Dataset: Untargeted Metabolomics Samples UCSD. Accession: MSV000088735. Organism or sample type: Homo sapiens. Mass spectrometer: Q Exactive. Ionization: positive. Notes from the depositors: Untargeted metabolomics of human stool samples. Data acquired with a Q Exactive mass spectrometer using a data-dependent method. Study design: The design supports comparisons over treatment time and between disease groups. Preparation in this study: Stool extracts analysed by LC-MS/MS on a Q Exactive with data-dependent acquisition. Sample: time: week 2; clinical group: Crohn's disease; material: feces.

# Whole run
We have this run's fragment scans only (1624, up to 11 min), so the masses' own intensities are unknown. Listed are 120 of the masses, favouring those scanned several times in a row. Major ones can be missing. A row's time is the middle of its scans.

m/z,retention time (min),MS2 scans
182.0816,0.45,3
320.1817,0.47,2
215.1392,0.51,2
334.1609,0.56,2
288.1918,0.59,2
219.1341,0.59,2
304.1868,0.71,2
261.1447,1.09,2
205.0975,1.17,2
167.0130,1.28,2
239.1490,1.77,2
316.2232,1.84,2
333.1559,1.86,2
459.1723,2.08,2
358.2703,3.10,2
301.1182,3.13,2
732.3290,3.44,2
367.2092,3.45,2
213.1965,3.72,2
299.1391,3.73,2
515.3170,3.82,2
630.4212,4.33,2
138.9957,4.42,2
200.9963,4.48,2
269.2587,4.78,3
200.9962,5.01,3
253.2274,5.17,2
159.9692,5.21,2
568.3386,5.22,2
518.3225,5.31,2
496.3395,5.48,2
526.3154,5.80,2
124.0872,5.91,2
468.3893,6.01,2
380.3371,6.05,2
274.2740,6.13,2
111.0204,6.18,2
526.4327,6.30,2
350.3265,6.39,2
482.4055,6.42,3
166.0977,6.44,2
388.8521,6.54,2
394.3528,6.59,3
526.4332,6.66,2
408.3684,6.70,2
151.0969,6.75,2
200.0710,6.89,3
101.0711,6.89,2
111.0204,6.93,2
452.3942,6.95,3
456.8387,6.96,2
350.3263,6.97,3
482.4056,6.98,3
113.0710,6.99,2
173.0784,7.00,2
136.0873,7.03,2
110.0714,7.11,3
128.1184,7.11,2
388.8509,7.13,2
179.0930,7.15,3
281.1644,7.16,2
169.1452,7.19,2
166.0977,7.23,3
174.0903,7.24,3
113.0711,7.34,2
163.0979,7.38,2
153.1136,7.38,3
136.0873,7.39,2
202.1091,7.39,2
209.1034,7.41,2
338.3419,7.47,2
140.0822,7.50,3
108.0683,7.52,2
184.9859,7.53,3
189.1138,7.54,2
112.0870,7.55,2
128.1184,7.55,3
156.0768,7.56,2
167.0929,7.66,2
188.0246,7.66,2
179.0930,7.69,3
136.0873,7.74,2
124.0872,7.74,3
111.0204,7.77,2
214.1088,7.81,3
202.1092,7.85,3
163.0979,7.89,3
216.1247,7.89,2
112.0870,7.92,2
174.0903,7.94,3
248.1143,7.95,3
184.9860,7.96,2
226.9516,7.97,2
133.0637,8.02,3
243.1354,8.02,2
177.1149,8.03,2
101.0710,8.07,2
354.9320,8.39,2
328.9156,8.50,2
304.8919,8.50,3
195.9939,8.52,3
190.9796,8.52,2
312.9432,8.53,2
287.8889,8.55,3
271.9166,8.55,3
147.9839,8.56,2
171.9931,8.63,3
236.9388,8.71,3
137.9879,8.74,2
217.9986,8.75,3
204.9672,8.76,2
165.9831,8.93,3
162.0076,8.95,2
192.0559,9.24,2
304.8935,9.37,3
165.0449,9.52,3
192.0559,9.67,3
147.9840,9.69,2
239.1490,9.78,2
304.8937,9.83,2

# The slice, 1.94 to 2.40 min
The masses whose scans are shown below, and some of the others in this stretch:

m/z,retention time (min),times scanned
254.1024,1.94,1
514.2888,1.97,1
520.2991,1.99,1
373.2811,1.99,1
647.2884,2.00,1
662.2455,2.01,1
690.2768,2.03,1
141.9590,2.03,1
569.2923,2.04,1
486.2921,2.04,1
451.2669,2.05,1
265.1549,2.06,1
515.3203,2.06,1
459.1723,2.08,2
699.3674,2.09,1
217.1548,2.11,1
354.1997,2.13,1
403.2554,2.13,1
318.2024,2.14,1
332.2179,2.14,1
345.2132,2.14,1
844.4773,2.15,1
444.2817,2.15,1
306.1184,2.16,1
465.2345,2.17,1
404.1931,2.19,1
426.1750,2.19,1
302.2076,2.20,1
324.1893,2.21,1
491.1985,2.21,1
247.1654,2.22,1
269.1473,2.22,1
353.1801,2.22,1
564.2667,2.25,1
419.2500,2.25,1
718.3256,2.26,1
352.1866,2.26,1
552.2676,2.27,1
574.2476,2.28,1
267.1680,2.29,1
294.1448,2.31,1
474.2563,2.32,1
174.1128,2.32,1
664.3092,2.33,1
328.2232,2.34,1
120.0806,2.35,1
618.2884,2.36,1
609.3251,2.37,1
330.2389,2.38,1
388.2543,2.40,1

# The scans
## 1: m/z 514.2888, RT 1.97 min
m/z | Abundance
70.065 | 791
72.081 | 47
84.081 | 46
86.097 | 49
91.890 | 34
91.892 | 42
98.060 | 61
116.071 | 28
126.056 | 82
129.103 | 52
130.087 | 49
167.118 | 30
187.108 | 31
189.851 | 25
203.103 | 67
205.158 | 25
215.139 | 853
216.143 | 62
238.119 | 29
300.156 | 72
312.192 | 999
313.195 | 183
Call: C23H40N5O8+; most likely C23H39N5O8 as [M+H]+. No structure assigned. (p = 0.96). Class: Polypeptides.
Peak formulas, by exact mass:
70.065 C4H8N+
72.081 C4H10N+
84.081 C5H10N+
86.097 C5H12N+
98.060 C5H8NO+
126.056 C6H8NO2+
129.103 C6H13N2O+
130.087 C6H12NO2+
203.103 C8H15N2O4+
215.139 C10H19N2O3+
300.156 C13H22N3O5+
312.192 C15H26N3O4+
Candidates for C23H39N5O8 [M+H]+, with the chance of each:
22% CC(C)C(NC(=O)C1CCCN1C(=O)C1CCCN1C(=O)C(NC(=O)C(N)C(C)O)C(C)O)C(=O)O (in silico)
78% something else

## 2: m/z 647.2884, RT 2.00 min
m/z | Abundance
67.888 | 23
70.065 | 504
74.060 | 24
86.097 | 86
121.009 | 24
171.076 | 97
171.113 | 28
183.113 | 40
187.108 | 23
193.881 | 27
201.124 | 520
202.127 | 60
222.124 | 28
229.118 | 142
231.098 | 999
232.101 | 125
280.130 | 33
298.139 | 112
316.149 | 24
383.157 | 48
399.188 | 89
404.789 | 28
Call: C26H43N6O13+; most likely C26H42N6O13 as [M+H]+. No structure assigned. (p = 0.97). Class: Polypeptides.
Peak formulas, by exact mass:
70.065 C4H8N+
86.097 C5H12N+
171.076 C7H11N2O3+
201.124 C9H17N2O3+
229.118 C10H17N2O4+
231.098 C9H15N2O5+
298.139 C13H20N3O5+
383.157 C16H23N4O7+
Candidates for C26H42N6O13 [M+H]+, with the chance of each:
12% CC(C)CC(NC(=O)C(N)CC(=O)O)C(=O)NC(CO)C(=O)NC(C(=O)N1CCCC1C(=O)NC(CC(=O)O)C(=O)O)C(C)O (in silico)
88% something else

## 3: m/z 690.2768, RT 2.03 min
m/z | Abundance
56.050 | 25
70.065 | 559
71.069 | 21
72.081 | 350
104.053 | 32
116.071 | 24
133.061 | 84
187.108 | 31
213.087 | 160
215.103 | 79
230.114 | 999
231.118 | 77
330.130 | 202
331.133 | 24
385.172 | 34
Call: C27H44N7O12S+; most likely C27H43N7O12S as [M+H]+. No structure assigned. (p = 0.97).
Peak formulas, by exact mass:
70.065 C4H8N+
72.081 C4H10N+
133.061 C4H9N2O3+
213.087 C9H13N2O4+
215.103 C9H15N2O4+
230.114 C9H16N3O4+
330.130 C13H20N3O7+

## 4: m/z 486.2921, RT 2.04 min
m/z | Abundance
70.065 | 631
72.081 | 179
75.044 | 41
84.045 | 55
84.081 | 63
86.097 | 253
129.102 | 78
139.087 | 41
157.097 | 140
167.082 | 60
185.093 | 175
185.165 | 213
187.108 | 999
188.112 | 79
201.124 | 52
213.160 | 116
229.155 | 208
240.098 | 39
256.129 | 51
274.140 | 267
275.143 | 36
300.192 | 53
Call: C22H40N5O7+; most likely C22H39N5O7 as [M+H]+. No structure assigned. (p = 0.98). Class: Polypeptides.
Peak formulas, by exact mass:
70.065 C4H8N+
72.081 C4H10N+
75.044 C3H7O2+
84.045 C4H6NO+
84.081 C5H10N+
86.097 C5H12N+
129.102 C6H13N2O+
139.087 C7H11N2O+
157.097 C7H13N2O2+
167.082 C8H11N2O2+
185.093 C8H13N2O3+
185.165 C10H21N2O+
187.108 C8H15N2O3+
201.124 C9H17N2O3+
213.160 C11H21N2O2+
229.155 C11H21N2O3+
256.129 C11H18N3O4+
274.140 C11H20N3O5+
300.192 C14H26N3O4+
Candidates for C22H39N5O7 [M+H]+, with the chance of each:
11% CC(C)CC(NC(=O)C(N)C(C)C)C(=O)NC(CO)C(=O)N1CCCC1C(=O)NC(C)C(=O)O
3% CCC(C)C(NC(=O)C(N)C(C)C)C(=O)NC(CO)C(=O)N1CCCC1C(=O)NC(C)C(=O)O (in silico)
86% something else

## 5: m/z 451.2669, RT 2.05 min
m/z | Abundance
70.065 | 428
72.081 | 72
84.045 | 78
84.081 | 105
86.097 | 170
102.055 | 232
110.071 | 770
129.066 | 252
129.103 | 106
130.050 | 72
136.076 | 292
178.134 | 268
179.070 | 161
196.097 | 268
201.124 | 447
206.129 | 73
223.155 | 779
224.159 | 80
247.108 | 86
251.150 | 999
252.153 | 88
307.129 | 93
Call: C21H35N6O5+; most likely C21H34N6O5 as [M+H]+. No structure assigned. (p = 0.92).
Peak formulas, by exact mass:
70.065 C4H8N+
72.081 C4H10N+
84.045 C4H6NO+
84.081 C5H10N+
86.097 C5H12N+
102.055 C4H8NO2+
110.071 C5H8N3+
129.066 C5H9N2O2+
129.103 C6H13N2O+
130.050 C5H8NO3+
136.076 C8H10NO+
178.134 C10H16N3+
179.070 C10H11O3+
196.097 C10H14NO3+
201.124 C9H17N2O3+
206.129 C11H16N3O+
223.155 C11H19N4O+
247.108 C13H15N2O3+
251.150 C12H19N4O2+
307.129 C15H19N2O5+

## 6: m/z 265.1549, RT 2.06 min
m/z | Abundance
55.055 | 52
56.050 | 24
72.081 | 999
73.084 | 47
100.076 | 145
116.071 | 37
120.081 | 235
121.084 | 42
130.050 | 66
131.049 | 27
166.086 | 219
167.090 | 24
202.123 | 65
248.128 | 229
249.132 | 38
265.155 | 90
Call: C14H21N2O3+; most likely C14H20N2O3 as [M+H]+. No structure assigned. (p = 0.95). Class: Carboxylic acids and derivatives.
Peak formulas, by exact mass:
55.055 C4H7+
72.081 C4H10N+
100.076 C5H10NO+
120.081 C8H10N+
130.050 C5H8NO3+
166.086 C9H12NO2+ loss of C5H9NO
202.123 C13H16NO+ loss of CH5NO2
248.128 C14H18NO3+ loss of NH3
265.155 precursor
Candidates for C14H20N2O3 [M+H]+, with the chance of each:
37% Valylphenylalanine, CC(C)C(N)C(=O)NC(Cc1ccccc1)C(=O)O
63% something else

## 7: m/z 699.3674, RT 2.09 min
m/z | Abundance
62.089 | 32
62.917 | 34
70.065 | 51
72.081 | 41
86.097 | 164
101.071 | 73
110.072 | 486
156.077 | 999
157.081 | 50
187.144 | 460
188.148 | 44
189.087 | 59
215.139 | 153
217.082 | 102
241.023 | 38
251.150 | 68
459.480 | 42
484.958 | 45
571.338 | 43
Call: C30H51N8O11+; most likely C30H50N8O11 as [M+H]+. No structure assigned. (p = 0.97).
Peak formulas, by exact mass:
70.065 C4H8N+
72.081 C4H10N+
86.097 C5H12N+
101.071 C4H9N2O+
110.072 C5H8N3+
156.077 C6H10N3O2+
187.144 C9H19N2O2+
189.087 C7H13N2O4+
215.139 C10H19N2O3+
217.082 C8H13N2O5+
251.150 C12H19N4O2+

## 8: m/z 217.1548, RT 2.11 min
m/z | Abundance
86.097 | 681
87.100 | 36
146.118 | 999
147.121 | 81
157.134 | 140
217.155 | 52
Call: C10H21N2O3+; most likely C10H20N2O3 as [M+H]+. No structure assigned. (p = 0.99). Class: Carboxylic acids and derivatives.
Peak formulas, by exact mass:
86.097 C5H12N+
146.118 C7H16NO2+ loss of C3H5NO
157.134 C8H17N2O+ loss of C2H4O2
217.155 precursor

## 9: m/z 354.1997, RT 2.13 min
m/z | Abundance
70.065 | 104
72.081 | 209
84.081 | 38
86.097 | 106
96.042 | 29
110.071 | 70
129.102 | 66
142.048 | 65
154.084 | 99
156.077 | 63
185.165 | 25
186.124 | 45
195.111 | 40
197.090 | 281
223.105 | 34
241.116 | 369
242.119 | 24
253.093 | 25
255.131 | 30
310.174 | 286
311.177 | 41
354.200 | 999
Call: C15H29N3NaO5+; most likely C15H29N3O5 as [M+Na]+. No structure assigned. (p = 0.95).
Peak formulas, by exact mass:
70.065 C4H8N+
72.081 C4H10N+
84.081 C5H10N+
86.097 C5H12N+
96.042 C3H7NNaO+
110.071 C5H8N3+
129.102 C6H13N2O+
142.048 C4H9NNaO3+
154.084 C6H13NNaO2+
156.077 C6H10N3O2+
185.165 C10H21N2O+
186.124 C8H16N3O2+
195.111 C8H16N2NaO2+
197.090 C7H14N2NaO3+
223.105 C9H16N2NaO3+
241.116 C9H18N2NaO4+
255.131 C10H20N2NaO4+ loss of C5H9NO
310.174 C13H25N3NaO4+ loss of C2H4O
354.200 precursor

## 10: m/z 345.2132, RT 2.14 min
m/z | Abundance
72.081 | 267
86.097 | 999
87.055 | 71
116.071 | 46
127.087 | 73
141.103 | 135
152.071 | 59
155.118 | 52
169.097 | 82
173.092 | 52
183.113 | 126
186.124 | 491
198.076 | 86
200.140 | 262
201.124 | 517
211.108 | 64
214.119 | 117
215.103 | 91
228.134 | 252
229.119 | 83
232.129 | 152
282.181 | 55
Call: C15H29N4O5+; most likely C15H28N4O5 as [M+H]+. No structure assigned. (p = 0.98).
Peak formulas, by exact mass:
72.081 C4H10N+
86.097 C5H12N+
87.055 C3H7N2O+
116.071 C5H10NO2+
127.087 C6H11N2O+
141.103 C7H13N2O+
152.071 C8H10NO2+
155.118 C8H15N2O+
169.097 C8H13N2O2+
173.092 C7H13N2O3+
183.113 C9H15N2O2+
186.124 C8H16N3O2+
198.076 C9H12NO4+
200.140 C9H18N3O2+
201.124 C9H17N2O3+
211.108 C10H15N2O3+
214.119 C9H16N3O3+
215.103 C9H15N2O4+
228.134 C10H18N3O3+
229.119 C10H17N2O4+
232.129 C9H18N3O4+
282.181 C14H24N3O3+ loss of CH5NO2

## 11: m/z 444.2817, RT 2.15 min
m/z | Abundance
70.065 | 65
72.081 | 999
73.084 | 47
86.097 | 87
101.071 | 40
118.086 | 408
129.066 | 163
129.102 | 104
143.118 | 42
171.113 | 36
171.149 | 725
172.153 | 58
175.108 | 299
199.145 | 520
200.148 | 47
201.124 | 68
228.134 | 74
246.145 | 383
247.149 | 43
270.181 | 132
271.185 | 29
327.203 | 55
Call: C20H38N5O6+; most likely C20H37N5O6 as [M+H]+. No structure assigned. (p = 0.99). Class: Polypeptides.
Peak formulas, by exact mass:
70.065 C4H8N+
72.081 C4H10N+
86.097 C5H12N+
101.071 C4H9N2O+
118.086 C5H12NO2+
129.066 C5H9N2O2+
129.102 C6H13N2O+
143.118 C7H15N2O+
171.149 C9H19N2O+
175.108 C7H15N2O3+
199.145 C10H19N2O2+
201.124 C9H17N2O3+
228.134 C10H18N3O3+
246.145 C10H20N3O4+
270.181 C13H24N3O3+
327.203 C15H27N4O4+
Candidates for C20H37N5O6 [M+H]+, with the chance of each:
21% CC(NC(=O)C(NC(=O)C(N)C(C)C)C(C)C)C(=O)NCC(=O)NC(C(=O)O)C(C)C (in silico)
79% something else

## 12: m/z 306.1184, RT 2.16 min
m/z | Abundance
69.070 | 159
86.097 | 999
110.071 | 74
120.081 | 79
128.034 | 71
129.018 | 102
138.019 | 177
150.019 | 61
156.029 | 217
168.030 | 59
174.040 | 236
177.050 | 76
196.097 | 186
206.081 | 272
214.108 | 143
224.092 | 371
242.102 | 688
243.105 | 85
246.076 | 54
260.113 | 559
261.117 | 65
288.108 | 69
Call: Composition C12H20NO8+; not identified further. (p = 1.00). Class: Carboxylic acids and derivatives.
Peak formulas, by exact mass:
69.070 C5H9+
86.097 C5H12N+
120.081 C8H10N+
128.034 C5H6NO3+
129.018 C5H5O4+
138.019 C6H4NO3+
150.019 C7H4NO3+
156.029 C6H6NO4+
168.030 C7H6NO4+
174.040 C6H8NO5+
196.097 C10H14NO3+
206.081 C11H12NO3+
214.108 C10H16NO4+ loss of C2H4O4
224.092 C11H14NO4+
242.102 C11H16NO5+ loss of CH2O2 + H2O
260.113 C11H18NO6+ loss of CH2O2
288.108 C12H18NO7+ loss of H2O

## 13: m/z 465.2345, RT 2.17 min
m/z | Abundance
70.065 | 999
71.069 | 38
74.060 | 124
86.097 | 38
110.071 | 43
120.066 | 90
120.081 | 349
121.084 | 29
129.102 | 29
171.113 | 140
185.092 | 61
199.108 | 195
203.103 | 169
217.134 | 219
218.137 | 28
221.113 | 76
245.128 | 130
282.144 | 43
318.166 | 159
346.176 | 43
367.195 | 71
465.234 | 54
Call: C22H33N4O7+; most likely C22H32N4O7 as [M+H]+. No structure assigned. (p = 0.97). Class: Polypeptides.
Peak formulas, by exact mass:
70.065 C4H8N+
74.060 C3H8NO+
110.071 C5H8N3+
120.066 C4H10NO3+
120.081 C8H10N+
171.113 C8H15N2O2+
185.092 C8H13N2O3+
199.108 C9H15N2O3+
203.103 C8H15N2O4+
217.134 C13H17N2O+
221.113 C8H17N2O5+
245.128 C14H17N2O2+
282.144 C13H20N3O4+
318.166 C13H24N3O6+
346.176 C18H24N3O4+
465.234 precursor
Candidates for C22H32N4O7 [M+H]+, with the chance of each:
20% CC(O)C(NC(=O)C(NC(=O)C1CCCN1C(=O)C(N)Cc1ccccc1)C(C)O)C(=O)O (in silico)
80% something else

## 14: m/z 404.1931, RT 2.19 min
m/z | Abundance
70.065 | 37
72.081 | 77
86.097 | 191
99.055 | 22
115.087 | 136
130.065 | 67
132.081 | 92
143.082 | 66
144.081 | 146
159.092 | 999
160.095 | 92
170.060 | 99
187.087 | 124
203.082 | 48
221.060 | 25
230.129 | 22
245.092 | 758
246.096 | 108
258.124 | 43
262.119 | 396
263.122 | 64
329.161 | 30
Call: C19H26N5O5+; most likely C19H25N5O5 as [M+H]+. No structure assigned. (p = 0.98). Class: Polypeptides.
Peak formulas, by exact mass:
72.081 C4H10N+
86.097 C5H12N+
115.087 C5H11N2O+
130.065 C9H8N+
132.081 C9H10N+
143.082 C6H11N2O2+
144.081 C10H10N+
159.092 C10H11N2+
170.060 C11H8NO+
187.087 C11H11N2O+
203.082 C11H11N2O2+
245.092 C13H13N2O3+
258.124 C14H16N3O2+
262.119 C13H16N3O3+
Candidates for C19H25N5O5 [M+H]+, with the chance of each:
22% CC(N)C(=O)NC(C)C(=O)NC(Cc1c[nH]c2ccccc12)C(=O)NCC(=O)O (in silico)
78% something else

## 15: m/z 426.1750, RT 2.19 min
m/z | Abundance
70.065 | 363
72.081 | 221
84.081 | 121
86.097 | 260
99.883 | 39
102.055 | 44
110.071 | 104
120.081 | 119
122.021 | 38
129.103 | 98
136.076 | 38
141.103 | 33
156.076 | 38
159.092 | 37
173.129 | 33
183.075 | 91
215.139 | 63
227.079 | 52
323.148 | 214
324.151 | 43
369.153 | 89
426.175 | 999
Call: Appears at about the same time as scan 14, and together they fit one molecule, C19H25N5O5, as [M+H]+ there and [M+Na]+ here. That would make the ion C19H25N5NaO5+.
Peak formulas, by exact mass:
70.065 C4H8N+
72.081 C4H10N+
84.081 C5H10N+
86.097 C5H12N+
102.055 C4H8NO2+
110.071 C5H8N3+
120.081 C8H10N+
122.021 C4H5NNaO2+
129.103 C6H13N2O+
136.076 C8H10NO+
141.103 C7H13N2O+
156.076 C6H10N3O2+
159.092 C10H11N2+
173.129 C8H17N2O2+
183.075 C6H12N2NaO3+
215.139 C10H19N2O3+
227.079 C11H12N2NaO2+
323.148 C16H20N4NaO2+
369.153 C17H22N4NaO4+ loss of C2H3NO
426.175 precursor
Candidates for C19H25N5O5 [M+Na]+, with the chance of each:
21% CC(N)C(=O)NC(C)C(=O)NC(Cc1c[nH]c2ccccc12)C(=O)NCC(=O)O (in silico)
79% something else

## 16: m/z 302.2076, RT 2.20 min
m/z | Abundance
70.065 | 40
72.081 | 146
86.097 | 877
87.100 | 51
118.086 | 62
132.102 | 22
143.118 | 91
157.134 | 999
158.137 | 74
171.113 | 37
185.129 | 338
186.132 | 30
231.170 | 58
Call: Tentatively Ala-Ile-Val, CCC(C)C(NC(=O)C(C)N)C(=O)NC(C(=O)O)C(C)C or a related isomer (C14H27N3O4, [M+H]+). (p = 0.58).
Peak formulas, by exact mass:
72.081 C4H10N+
86.097 C5H12N+
118.086 C5H12NO2+
143.118 C7H15N2O+
157.134 C8H17N2O+
185.129 C9H17N2O2+
231.170 C11H23N2O3+ loss of C3H5NO

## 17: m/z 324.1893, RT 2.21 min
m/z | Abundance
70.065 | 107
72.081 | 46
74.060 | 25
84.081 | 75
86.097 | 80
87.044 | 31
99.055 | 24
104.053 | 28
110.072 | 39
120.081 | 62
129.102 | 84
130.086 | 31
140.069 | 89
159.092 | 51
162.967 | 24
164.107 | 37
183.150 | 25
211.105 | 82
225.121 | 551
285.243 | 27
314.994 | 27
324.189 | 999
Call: Elutes with scan 16, and the two masses fit one molecule, C14H27N3O4, as [M+H]+ there and [M+Na]+ here. The ion is then C14H27N3NaO4+.
Peak formulas, by exact mass:
70.065 C4H8N+
72.081 C4H10N+
74.060 C3H8NO+
84.081 C5H10N+
86.097 C5H12N+
87.044 C4H7O2+
99.055 C4H7N2O+
110.072 C5H8N3+
120.081 C8H10N+
129.102 C6H13N2O+
130.086 C6H12NO2+
140.069 C5H11NNaO2+
159.092 C10H11N2+
164.107 C10H14NO+
183.150 C10H19N2O+
211.105 C8H16N2NaO3+
225.121 C9H18N2NaO3+ loss of C5H9NO
324.189 precursor
Candidates for C14H27N3O4 [M+Na]+, with the chance of each:
8% Leu-Ala-Val, CC(C)CC(N)C(=O)NC(C)C(=O)NC(C(=O)O)C(C)C
7% Ile-Ala-Val, CCC(C)C(N)C(=O)NC(C)C(=O)NC(C(=O)O)C(C)C
6% Ala-Leu-Val, CC(C)CC(NC(=O)C(C)N)C(=O)NC(C(=O)O)C(C)C
5% Ala-Ile-Val, CCC(C)C(NC(=O)C(C)N)C(=O)NC(C(=O)O)C(C)C
74% something else

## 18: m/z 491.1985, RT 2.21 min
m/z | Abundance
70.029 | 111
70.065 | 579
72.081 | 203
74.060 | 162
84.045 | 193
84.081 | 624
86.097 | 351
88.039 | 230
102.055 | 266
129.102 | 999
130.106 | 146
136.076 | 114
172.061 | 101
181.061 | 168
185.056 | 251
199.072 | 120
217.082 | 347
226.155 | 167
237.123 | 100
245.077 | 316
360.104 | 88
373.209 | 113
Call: C19H31N4O11+; most likely C19H30N4O11 as [M+H]+. No structure assigned. (p = 0.98). Class: Polypeptides.
Peak formulas, by exact mass:
70.029 C3H4NO+
70.065 C4H8N+
72.081 C4H10N+
74.060 C3H8NO+
84.045 C4H6NO+
84.081 C5H10N+
86.097 C5H12N+
88.039 C3H6NO2+
102.055 C4H8NO2+
129.102 C6H13N2O+
136.076 C8H10NO+
172.061 C7H10NO4+
181.061 C8H9N2O3+
185.056 C7H9N2O4+
199.072 C8H11N2O4+
217.082 C8H13N2O5+
226.155 C11H20N3O2+
237.123 C12H17N2O3+
245.077 C9H13N2O6+
360.104 C13H18N3O9+
373.209 C16H29N4O6+

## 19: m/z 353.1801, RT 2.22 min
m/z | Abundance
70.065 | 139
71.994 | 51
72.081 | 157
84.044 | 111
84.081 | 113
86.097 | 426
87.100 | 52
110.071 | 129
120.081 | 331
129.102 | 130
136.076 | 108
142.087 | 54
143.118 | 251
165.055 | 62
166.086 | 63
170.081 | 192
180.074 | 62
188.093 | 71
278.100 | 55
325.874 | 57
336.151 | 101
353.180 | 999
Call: C14H26N4NaO5+; most likely C14H26N4O5 as [M+Na]+. No structure assigned. This ion alone may not settle the call. (p = 0.91).
Peak formulas, by exact mass:
70.065 C4H8N+
72.081 C4H10N+
84.044 C4H6NO+
84.081 C5H10N+
86.097 C5H12N+
110.071 C5H8N3+
120.081 C8H10N+
129.102 C6H13N2O+
136.076 C8H10NO+
142.087 C7H12NO2+
143.118 C7H15N2O+
165.055 C9H9O3+
166.086 C9H12NO2+
170.081 C8H12NO3+
180.074 C6H11N3NaO2+
188.093 C8H14NO4+
278.100 C12H17NNaO5+ loss of C2H9N3
353.180 precursor

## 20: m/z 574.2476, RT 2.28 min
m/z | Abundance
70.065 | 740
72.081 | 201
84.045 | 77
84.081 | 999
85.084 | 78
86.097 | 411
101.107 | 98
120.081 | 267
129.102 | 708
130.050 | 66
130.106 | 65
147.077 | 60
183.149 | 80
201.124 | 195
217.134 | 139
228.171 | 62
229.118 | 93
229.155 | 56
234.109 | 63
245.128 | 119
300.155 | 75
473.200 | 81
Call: C25H37N5NaO9+; most likely C25H37N5O9 as [M+Na]+. No structure assigned. This ion alone may not settle the call. (p = 0.78).
Peak formulas, by exact mass:
70.065 C4H8N+
72.081 C4H10N+
84.045 C4H6NO+
84.081 C5H10N+
86.097 C5H12N+
101.107 C5H13N2+
120.081 C8H10N+
129.102 C6H13N2O+
130.050 C5H8NO3+
147.077 C5H11N2O3+
183.149 C10H19N2O+
201.124 C9H17N2O3+
217.134 C13H17N2O+
228.171 C11H22N3O2+
229.118 C10H17N2O4+
229.155 C11H21N2O3+
234.109 C8H16N3O5+
245.128 C14H17N2O2+
300.155 C13H22N3O5+
473.200 C21H30N4NaO7+

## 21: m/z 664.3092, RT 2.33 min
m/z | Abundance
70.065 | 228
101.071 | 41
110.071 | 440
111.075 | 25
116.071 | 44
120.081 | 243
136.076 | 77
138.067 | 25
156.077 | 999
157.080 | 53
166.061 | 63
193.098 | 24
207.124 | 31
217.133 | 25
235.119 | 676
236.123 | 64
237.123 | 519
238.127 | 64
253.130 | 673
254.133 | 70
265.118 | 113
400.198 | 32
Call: C33H42N7O8+; most likely C33H41N7O8 as [M+H]+. No structure assigned. (p = 0.98). Class: Polypeptides.
Peak formulas, by exact mass:
70.065 C4H8N+
101.071 C4H9N2O+
110.071 C5H8N3+
116.071 C5H10NO2+
120.081 C8H10N+
136.076 C8H10NO+
156.077 C6H10N3O2+
166.061 C7H8N3O2+
235.119 C11H15N4O2+
237.123 C12H17N2O3+
253.130 C11H17N4O3+
265.118 C13H17N2O4+
Candidates for C33H41N7O8 [M+H]+, with the chance of each:
21% CC(O)C(N)C(=O)NC(Cc1ccc(O)cc1)C(=O)NC(Cc1ccccc1)C(=O)N1CCCC1C(=O)NC(Cc1cnc[nH]1)C(=O)O (in silico)
79% something else

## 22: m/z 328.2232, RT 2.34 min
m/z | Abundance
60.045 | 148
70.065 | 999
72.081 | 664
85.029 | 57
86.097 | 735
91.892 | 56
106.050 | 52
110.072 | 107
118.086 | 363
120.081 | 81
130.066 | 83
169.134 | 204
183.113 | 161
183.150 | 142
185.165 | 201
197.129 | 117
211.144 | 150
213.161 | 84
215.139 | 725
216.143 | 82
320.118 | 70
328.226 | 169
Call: C16H30N3O4+; most likely C16H29N3O4 as [M+H]+. No structure assigned. (p = 0.96). Class: Carboxylic acids and derivatives.
Peak formulas, by exact mass:
60.045 C2H6NO+
70.065 C4H8N+
72.081 C4H10N+
85.029 C4H5O2+
86.097 C5H12N+
106.050 C3H8NO3+
110.072 C5H8N3+
118.086 C5H12NO2+
120.081 C8H10N+
130.066 C9H8N+
169.134 C9H17N2O+
183.113 C9H15N2O2+
183.150 C10H19N2O+
185.165 C10H21N2O+
197.129 C10H17N2O2+
211.144 C11H19N2O2+
213.161 C11H21N2O2+
215.139 C10H19N2O3+
328.226 precursor
Candidates for C16H29N3O4 [M+H]+, with the chance of each:
8% Ile-Val-Pro, CCC(C)C(N)C(=O)NC(C(=O)N1CCCC1C(=O)O)C(C)C
5% Leu-Val-Pro, CC(C)CC(N)C(=O)NC(C(=O)N1CCCC1C(=O)O)C(C)C
87% something else

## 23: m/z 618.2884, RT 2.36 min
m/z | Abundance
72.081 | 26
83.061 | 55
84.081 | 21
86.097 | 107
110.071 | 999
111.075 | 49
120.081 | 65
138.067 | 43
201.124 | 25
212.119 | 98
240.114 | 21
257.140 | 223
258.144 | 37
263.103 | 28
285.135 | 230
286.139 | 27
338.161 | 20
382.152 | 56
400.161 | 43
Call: C28H40N7O9+; most likely C28H39N7O9 as [M+H]+. No structure assigned. (p = 0.99). Class: Polypeptides.
Peak formulas, by exact mass:
83.061 C4H7N2+
86.097 C5H12N+
110.071 C5H8N3+
120.081 C8H10N+
138.067 C6H8N3O+
212.119 C13H14N3+
257.140 C14H17N4O+
285.135 C15H17N4O2+
382.152 C19H20N5O4+

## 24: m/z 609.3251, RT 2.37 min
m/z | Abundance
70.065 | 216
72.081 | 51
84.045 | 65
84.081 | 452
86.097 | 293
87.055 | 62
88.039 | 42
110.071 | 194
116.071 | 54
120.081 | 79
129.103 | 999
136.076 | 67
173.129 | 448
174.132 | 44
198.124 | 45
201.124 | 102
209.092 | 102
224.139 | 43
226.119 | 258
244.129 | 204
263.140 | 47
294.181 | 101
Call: Composition C28H45N6O9+; not identified further. (p = 0.99).
Peak formulas, by exact mass:
70.065 C4H8N+
72.081 C4H10N+
84.045 C4H6NO+
84.081 C5H10N+
86.097 C5H12N+
87.055 C3H7N2O+
88.039 C3H6NO2+
110.071 C5H8N3+
116.071 C5H10NO2+
120.081 C8H10N+
129.103 C6H13N2O+
136.076 C8H10NO+
173.129 C8H17N2O2+
198.124 C9H16N3O2+
201.124 C9H17N2O3+
209.092 C10H13N2O3+
224.139 C11H18N3O2+
226.119 C10H16N3O3+
244.129 C10H18N3O4+
263.140 C14H19N2O3+
294.181 C15H24N3O3+

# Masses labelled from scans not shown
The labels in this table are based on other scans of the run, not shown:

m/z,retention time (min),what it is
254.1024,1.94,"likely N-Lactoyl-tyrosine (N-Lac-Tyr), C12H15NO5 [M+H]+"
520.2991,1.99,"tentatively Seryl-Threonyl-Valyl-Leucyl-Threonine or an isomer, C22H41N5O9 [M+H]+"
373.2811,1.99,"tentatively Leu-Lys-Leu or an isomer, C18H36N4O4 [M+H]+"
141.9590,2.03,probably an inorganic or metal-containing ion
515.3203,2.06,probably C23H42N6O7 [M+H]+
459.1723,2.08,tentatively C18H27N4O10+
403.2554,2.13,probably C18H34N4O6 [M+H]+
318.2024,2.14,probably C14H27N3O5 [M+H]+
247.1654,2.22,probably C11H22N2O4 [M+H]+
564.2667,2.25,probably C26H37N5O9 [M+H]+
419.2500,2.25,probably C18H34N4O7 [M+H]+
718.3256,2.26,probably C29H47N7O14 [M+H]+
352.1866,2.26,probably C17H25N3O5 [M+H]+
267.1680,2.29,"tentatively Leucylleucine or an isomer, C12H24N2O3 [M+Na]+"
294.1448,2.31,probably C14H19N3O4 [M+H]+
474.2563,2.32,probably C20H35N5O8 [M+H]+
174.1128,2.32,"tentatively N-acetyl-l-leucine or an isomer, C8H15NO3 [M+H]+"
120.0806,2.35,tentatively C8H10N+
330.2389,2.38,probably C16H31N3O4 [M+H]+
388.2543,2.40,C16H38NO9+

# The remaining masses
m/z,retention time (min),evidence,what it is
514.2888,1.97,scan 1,probably C23H39N5O8 [M+H]+
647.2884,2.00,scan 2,probably C26H42N6O13 [M+H]+
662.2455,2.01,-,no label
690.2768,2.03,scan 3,probably C27H43N7O12S [M+H]+
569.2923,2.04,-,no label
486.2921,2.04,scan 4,probably C22H39N5O7 [M+H]+
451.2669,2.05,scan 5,probably C21H34N6O5 [M+H]+
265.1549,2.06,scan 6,probably C14H20N2O3 [M+H]+
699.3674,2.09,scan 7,probably C30H50N8O11 [M+H]+
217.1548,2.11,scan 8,probably C10H20N2O3 [M+H]+
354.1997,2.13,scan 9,probably C15H29N3O5 [M+Na]+
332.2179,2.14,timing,probably [M+H]+ of the molecule that gives 354.1997 (C15H29N3O5)
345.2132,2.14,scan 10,probably C15H28N4O5 [M+H]+
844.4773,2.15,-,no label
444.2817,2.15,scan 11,probably C20H37N5O6 [M+H]+
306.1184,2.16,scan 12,C12H20NO8+
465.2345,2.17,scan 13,probably C22H32N4O7 [M+H]+
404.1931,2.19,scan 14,probably C19H25N5O5 [M+H]+
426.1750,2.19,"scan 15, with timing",probably [M+Na]+ of the molecule that gives 404.1931 (C19H25N5O5)
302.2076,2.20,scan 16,"tentatively Ala-Ile-Val or an isomer, C14H27N3O4 [M+H]+"
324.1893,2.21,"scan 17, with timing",probably [M+Na]+ of the molecule that gives 302.2076 (tentatively Ala-Ile-Val or an isomer)
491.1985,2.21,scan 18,probably C19H30N4O11 [M+H]+
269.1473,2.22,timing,probably [M+Na]+ of the molecule that gives 247.1654 (C11H22N2O4)
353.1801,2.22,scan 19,probably C14H26N4O5 [M+Na]+
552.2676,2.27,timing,probably [M+H]+ of the molecule that gives 574.2476 (C25H37N5O9)
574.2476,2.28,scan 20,probably C25H37N5O9 [M+Na]+
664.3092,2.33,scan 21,probably C33H41N7O8 [M+H]+
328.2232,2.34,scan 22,probably C16H29N3O4 [M+H]+
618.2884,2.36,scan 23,probably C28H39N7O9 [M+H]+
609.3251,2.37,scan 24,C28H45N6O9+

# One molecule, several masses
- At 2.13 min, 2 masses probably come from one molecule, C15H29N3O5: 354.1997 [M+Na]+ and 332.2179 [M+H]+.
- At 2.19 min, 2 masses probably come from one molecule, C19H25N5O5: 404.1931 [M+H]+ and 426.1750 [M+Na]+.
- At 2.20 min, 2 masses probably come from one molecule, tentatively Ala-Ile-Val or an isomer (C14H27N3O4): 302.2076 [M+H]+ and 324.1893 [M+Na]+.
- At 2.22 min, 2 masses probably come from one molecule, C11H22N2O4: 247.1654 [M+H]+ and 269.1473 [M+Na]+.
- At 2.28 min, 2 masses probably come from one molecule, C25H37N5O9: 574.2476 [M+Na]+ and 552.2676 [M+H]+.